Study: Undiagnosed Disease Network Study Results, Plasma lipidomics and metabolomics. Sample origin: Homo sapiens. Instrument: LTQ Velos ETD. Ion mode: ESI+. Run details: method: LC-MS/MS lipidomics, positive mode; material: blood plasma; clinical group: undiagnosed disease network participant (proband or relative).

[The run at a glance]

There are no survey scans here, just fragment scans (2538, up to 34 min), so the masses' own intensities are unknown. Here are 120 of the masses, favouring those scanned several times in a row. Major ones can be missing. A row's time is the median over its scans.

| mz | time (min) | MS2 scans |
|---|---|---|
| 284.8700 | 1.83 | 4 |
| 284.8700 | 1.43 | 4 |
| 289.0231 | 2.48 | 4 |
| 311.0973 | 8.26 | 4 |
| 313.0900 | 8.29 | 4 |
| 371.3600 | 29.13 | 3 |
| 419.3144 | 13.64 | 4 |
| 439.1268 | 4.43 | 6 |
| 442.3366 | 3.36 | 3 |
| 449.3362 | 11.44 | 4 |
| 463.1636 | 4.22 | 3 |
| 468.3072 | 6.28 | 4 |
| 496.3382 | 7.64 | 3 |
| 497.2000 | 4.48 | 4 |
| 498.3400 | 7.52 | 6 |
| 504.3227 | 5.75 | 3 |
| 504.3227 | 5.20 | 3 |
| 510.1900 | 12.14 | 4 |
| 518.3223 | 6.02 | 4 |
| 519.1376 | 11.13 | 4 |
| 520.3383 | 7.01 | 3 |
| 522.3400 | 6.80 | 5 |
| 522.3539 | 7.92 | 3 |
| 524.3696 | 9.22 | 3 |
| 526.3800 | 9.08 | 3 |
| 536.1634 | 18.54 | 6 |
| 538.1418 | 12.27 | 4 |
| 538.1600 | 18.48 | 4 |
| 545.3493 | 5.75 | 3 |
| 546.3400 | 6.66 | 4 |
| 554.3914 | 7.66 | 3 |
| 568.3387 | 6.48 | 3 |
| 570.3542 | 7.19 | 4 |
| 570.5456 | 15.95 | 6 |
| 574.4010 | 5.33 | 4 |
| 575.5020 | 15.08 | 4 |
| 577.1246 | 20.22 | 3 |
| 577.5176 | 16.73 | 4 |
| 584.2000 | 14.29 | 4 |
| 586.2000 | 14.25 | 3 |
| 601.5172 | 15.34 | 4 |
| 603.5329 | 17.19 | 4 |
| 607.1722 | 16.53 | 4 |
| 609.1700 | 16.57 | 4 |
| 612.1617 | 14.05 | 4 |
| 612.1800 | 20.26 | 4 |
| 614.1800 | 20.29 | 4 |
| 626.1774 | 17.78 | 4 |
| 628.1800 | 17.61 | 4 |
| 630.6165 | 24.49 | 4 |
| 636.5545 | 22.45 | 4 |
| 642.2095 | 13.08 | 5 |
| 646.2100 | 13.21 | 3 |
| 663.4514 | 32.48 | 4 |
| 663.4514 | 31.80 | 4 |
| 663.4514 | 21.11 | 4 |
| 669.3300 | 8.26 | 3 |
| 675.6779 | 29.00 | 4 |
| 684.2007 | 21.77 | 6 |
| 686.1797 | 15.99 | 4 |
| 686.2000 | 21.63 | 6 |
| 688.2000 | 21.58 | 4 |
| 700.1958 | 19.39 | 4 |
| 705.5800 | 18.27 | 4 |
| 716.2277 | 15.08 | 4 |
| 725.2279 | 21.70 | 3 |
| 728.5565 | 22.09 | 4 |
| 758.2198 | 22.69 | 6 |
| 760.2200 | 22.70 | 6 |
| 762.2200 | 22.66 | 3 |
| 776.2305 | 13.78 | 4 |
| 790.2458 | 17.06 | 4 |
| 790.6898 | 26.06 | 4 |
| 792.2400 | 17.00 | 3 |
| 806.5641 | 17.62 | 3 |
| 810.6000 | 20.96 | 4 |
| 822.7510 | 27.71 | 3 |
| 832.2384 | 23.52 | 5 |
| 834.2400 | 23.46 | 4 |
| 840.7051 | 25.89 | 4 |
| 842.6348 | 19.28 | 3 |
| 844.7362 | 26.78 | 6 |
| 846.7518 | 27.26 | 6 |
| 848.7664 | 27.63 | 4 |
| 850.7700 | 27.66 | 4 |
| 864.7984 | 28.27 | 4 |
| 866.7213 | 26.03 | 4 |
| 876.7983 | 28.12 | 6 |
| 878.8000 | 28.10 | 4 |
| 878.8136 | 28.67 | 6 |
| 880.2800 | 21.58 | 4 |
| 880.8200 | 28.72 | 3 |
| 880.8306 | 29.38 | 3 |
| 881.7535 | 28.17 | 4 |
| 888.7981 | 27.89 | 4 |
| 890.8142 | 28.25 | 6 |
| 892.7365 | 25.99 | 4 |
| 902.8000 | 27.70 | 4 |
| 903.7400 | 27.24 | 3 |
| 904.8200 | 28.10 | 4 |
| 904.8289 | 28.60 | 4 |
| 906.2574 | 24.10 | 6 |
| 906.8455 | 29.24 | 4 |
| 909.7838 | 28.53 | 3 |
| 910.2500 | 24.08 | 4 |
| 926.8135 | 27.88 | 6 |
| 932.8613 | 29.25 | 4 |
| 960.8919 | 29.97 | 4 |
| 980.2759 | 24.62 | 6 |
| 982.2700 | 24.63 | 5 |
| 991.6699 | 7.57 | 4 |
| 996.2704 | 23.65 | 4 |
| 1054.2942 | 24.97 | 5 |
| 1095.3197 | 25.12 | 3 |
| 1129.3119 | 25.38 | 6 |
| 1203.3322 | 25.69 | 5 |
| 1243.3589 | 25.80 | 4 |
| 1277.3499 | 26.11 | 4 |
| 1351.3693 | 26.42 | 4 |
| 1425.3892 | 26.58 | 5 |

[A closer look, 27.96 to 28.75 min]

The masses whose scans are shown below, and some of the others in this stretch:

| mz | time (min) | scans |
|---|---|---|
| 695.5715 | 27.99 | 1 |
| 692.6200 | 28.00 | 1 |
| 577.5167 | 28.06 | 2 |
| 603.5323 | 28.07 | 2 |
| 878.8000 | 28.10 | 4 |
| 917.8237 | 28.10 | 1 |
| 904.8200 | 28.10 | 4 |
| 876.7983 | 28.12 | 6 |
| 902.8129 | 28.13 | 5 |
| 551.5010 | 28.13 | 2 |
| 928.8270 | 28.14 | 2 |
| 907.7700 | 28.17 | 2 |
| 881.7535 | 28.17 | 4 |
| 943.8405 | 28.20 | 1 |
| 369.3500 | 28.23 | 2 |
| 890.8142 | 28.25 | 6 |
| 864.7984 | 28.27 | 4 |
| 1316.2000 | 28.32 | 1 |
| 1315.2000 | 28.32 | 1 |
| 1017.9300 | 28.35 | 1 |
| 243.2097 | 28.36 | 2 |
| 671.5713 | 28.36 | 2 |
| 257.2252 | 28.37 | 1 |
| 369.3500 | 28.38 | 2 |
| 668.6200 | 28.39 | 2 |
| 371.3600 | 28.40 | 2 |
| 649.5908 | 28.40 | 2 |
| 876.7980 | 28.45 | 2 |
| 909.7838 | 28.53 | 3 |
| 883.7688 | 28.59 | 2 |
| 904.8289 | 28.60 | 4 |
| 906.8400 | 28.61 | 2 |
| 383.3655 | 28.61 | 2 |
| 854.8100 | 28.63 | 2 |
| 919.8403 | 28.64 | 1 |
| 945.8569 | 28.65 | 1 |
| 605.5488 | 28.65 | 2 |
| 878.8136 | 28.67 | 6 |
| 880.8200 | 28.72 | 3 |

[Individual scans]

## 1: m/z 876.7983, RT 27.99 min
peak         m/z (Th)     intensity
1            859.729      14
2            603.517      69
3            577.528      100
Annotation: Ion formula C55H106NO6+; adduct and structure open. This scan alone may not settle the call.

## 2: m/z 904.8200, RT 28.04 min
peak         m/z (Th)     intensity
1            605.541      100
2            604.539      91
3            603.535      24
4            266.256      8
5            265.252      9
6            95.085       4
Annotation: Ion formula C57H108NO6+; adduct and structure open. The selected precursor is its M+2 isotope peak.

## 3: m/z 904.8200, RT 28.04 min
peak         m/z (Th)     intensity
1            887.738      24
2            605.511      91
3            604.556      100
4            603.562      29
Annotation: Ion formula probably C57H108NO6+. The selected precursor is its M+2 isotope peak.

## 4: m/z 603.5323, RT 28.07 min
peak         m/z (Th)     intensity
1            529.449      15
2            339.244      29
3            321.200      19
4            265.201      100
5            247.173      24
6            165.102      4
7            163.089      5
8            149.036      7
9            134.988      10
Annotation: Ion formula C39H71O4+; adduct and structure open. This scan alone may not settle the call. Much of the strong signal is not assigned to this ion.

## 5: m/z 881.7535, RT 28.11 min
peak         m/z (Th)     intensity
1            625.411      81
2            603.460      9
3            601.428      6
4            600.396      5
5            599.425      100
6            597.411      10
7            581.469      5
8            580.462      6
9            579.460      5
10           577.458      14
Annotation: Likely formula C55H102O6 ([M+Na]+, ion C55H102NaO6+). Estimated probability 0.86. Class: Glycerolipids. This scan alone may not settle the call.
Assigned peaks: 599.425 = C35H60NaO6+

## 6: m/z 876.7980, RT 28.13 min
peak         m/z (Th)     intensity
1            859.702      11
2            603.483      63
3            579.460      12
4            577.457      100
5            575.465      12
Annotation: Appears at about the same time as scan 5, and the two masses fit one molecule, C55H102O6, as [M+Na]+ there and [M+NH4]+ here. So this ion is probably C55H106NO6+.

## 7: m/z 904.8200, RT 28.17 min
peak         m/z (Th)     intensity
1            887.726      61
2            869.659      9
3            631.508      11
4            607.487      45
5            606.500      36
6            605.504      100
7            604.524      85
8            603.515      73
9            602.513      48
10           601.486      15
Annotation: Ion formula C57H108NO6+; adduct and structure open. The selected precursor is its M+2 isotope peak.

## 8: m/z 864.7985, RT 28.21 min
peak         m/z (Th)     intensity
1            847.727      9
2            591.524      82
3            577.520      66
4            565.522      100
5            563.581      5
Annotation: Ion formula C54H106NO6+; adduct and structure open. Estimated probability 1.00. Class: Glycerolipids.
Assigned peaks: 577.520 = C37H69O4+ | 591.524 = C37H69NO4+•

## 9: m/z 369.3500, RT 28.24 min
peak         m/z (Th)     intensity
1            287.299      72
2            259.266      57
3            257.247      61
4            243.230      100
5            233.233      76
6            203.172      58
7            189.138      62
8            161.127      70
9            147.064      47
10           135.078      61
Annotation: Ion formula probably C27H45+. This scan alone may not settle the call. Much of the strong signal is not assigned to this ion.

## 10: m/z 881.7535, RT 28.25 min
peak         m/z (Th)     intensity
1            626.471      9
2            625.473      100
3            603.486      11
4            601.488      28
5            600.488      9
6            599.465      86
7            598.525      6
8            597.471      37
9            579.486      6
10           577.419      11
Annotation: Ion formula C55H102NaO6+; adduct and structure open. This scan alone may not settle the call.

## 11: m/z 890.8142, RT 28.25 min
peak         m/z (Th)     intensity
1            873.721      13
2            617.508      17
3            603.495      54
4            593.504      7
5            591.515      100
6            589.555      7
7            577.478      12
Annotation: Ion formula probably C56H108NO6+. Much of the strong signal is not assigned to this ion.

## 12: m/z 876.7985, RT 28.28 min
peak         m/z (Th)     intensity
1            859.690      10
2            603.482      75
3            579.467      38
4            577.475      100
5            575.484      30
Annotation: Appears at about the same time as scan 5, and the two masses fit one molecule, C55H102O6, as [M+Na]+ there and [M+NH4]+ here. That would make the ion C55H106NO6+.

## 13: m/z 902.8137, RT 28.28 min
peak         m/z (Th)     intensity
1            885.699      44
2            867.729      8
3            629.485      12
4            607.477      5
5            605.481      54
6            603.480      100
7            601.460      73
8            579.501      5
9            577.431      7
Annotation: Ion formula probably C57H108NO6+.

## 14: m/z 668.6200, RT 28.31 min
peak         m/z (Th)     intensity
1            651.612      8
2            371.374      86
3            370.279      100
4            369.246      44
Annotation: Ion formula probably C41H82NO5+. This scan alone may not settle the call. Much of the strong signal is not assigned to this ion.

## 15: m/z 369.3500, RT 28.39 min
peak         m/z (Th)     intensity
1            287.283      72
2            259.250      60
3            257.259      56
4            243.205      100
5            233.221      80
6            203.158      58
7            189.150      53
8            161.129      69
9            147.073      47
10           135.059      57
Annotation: Ion formula C27H45+; adduct and structure open. This scan alone may not settle the call. Much of the strong signal is not assigned to this ion.

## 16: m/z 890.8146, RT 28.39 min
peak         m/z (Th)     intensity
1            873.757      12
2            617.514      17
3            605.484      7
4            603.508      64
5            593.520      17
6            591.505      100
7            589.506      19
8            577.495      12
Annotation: Ion formula C56H108NO6+; adduct and structure open. Much of the strong signal is not assigned to this ion.

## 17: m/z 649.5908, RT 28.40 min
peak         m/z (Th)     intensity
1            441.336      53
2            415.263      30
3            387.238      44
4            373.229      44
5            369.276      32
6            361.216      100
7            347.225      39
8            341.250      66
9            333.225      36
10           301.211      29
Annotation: Ion formula probably C45H77O2+. This scan alone may not settle the call. Much of the strong signal is not assigned to this ion.

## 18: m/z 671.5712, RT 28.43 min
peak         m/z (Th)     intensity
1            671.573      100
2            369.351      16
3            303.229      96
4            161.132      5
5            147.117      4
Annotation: C45H76O2, [M+Na]+: CE 18:2 or an isomer (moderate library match). (cholesteryl ester).
Assigned peaks: 161.132 = C12H17+ | 303.229 = C18H32NaO2+ | 369.351 = C27H45+ | 671.573 = C45H76NaO2+ (precursor)

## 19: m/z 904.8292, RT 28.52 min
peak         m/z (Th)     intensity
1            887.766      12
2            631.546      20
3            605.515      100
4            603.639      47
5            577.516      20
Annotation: Likely formula C57H106O6 ([M+NH4]+, ion C57H110NO6+). This scan alone may not settle the call. Estimated probability 0.75.
Assigned peaks: 577.516 = C37H69O4+ | 605.515 = C38H69O5+

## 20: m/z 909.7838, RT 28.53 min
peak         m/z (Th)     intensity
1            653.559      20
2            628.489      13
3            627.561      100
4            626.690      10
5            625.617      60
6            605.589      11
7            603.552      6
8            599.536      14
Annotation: Elutes with scan 19, and the two masses fit one molecule, C57H106O6, as [M+NH4]+ there and [M+Na]+ here. So this ion is probably C57H106NaO6+.

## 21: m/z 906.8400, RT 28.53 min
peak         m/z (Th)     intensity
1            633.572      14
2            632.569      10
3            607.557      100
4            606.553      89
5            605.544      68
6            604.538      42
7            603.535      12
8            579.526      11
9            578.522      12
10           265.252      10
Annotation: Ion formula C57H110NO6+; adduct and structure open. The selected precursor is its M+2 isotope peak.

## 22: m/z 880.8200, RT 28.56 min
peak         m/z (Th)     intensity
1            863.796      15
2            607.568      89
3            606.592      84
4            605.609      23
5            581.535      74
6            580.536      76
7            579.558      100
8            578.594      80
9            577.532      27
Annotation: Ion formula C55H108NO6+; adduct and structure open. The selected precursor is its M+2 isotope peak.

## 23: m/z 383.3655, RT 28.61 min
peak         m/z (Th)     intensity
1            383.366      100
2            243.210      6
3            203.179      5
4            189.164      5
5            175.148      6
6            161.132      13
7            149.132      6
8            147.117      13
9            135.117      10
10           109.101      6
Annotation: Ion formula C28H47+; adduct and structure open. Estimated probability 1.00. Class: Steroids and steroid derivatives.
Assigned peaks: 109.101 = C8H13+ | 135.117 = C10H15+ | 147.117 = C11H15+ | 149.132 = C11H17+ | 161.132 = C12H17+ | 175.148 = C13H19+ | 189.164 = C14H21+ | 203.179 = C15H23+ | 243.210 = C18H27+ | 383.366 = C28H47+ (precursor)

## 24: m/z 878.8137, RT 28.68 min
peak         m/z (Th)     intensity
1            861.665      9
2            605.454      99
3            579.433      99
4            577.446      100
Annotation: Ion formula probably C55H108NO6+. Much of the strong signal is not assigned to this ion.

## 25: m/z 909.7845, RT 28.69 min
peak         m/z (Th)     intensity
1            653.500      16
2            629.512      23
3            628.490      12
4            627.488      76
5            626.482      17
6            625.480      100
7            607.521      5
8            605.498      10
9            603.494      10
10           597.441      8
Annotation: Appears at about the same time as scan 19, and together they fit one molecule, C57H106O6, as [M+NH4]+ there and [M+Na]+ here. The ion is then C57H106NaO6+.
Assigned peaks: 603.494 = C36H68NaO5+ | 625.480 = C38H66NaO5+

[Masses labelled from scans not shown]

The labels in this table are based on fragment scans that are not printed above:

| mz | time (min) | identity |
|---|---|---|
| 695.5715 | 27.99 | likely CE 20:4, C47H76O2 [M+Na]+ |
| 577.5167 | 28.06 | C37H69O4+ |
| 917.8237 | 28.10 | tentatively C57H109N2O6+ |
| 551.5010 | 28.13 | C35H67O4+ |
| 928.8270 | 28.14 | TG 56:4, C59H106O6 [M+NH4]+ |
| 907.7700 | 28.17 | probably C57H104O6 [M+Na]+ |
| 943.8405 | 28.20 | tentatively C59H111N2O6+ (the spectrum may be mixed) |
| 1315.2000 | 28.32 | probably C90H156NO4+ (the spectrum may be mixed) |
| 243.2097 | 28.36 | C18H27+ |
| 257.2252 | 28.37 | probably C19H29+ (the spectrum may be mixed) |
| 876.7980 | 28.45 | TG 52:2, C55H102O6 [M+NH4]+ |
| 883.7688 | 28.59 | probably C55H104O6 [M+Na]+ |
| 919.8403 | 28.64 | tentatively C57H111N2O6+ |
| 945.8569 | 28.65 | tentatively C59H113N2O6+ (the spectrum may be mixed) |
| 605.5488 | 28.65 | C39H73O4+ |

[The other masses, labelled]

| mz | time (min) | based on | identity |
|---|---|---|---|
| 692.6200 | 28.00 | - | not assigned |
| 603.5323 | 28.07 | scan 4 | probably C39H71O4+ (the spectrum may be mixed) |
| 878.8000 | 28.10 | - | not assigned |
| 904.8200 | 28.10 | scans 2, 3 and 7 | perhaps an isotope peak of C57H108NO6+ |
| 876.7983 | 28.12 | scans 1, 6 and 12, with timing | probably [M+NH4]+ of the molecule that gives 881.7535 (C55H102O6) |
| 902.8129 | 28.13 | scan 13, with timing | probably [M+NH4]+ of the molecule that gives 907.7700 (C57H104O6) |
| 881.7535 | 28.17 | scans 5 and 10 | probably C55H102O6 [M+Na]+ |
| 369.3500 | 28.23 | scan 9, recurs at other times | tentatively C27H45+ (the spectrum may be mixed) (perhaps background, or a peak's tail) |
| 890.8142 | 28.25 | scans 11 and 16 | tentatively C56H108NO6+ (the spectrum may be mixed) |
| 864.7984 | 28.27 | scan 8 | C54H106NO6+ |
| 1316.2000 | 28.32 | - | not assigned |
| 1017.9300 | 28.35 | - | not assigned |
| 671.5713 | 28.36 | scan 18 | tentatively CE 18:2 or an isomer, C45H76O2 [M+Na]+ |
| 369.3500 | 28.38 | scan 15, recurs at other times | probably C27H45+ (the spectrum may be mixed) (perhaps background, or a peak's tail) |
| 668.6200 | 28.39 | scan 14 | tentatively C41H82NO5+ (the spectrum may be mixed) |
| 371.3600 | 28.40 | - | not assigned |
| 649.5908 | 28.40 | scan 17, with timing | probably [M+H]+ of the molecule that gives 671.5713 (tentatively CE 18:2 or an isomer) |
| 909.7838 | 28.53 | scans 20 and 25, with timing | probably [M+Na]+ of the molecule that gives 904.8289 (C57H106O6) |
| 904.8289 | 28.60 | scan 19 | probably C57H106O6 [M+NH4]+ |
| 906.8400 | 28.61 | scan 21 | perhaps an isotope peak of C57H110NO6+ |
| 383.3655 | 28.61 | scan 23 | C28H47+ |
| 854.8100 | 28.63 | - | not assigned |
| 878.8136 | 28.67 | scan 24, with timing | probably [M+NH4]+ of the molecule that gives 883.7688 (C55H104O6) |
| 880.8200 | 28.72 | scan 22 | perhaps an isotope peak of C55H108NO6+ |

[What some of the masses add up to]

- At 28.17 min, 2 masses probably come from one molecule, C57H104O6: 907.7700 [M+Na]+ and 902.8129 [M+NH4]+.
- At 28.17 min, 2 masses probably come from one molecule, C55H102O6: 881.7535 [M+Na]+ and 876.7983 [M+NH4]+.
- At 28.36 min, 2 masses probably come from one molecule, tentatively CE 18:2 or an isomer (C45H76O2): 671.5713 [M+Na]+ and 649.5908 [M+H]+.
- At 28.59 min, 2 masses probably come from one molecule, C55H104O6: 883.7688 [M+Na]+ and 878.8136 [M+NH4]+.
- At 28.60 min, 2 masses probably come from one molecule, C57H106O6: 904.8289 [M+NH4]+ and 909.7838 [M+Na]+.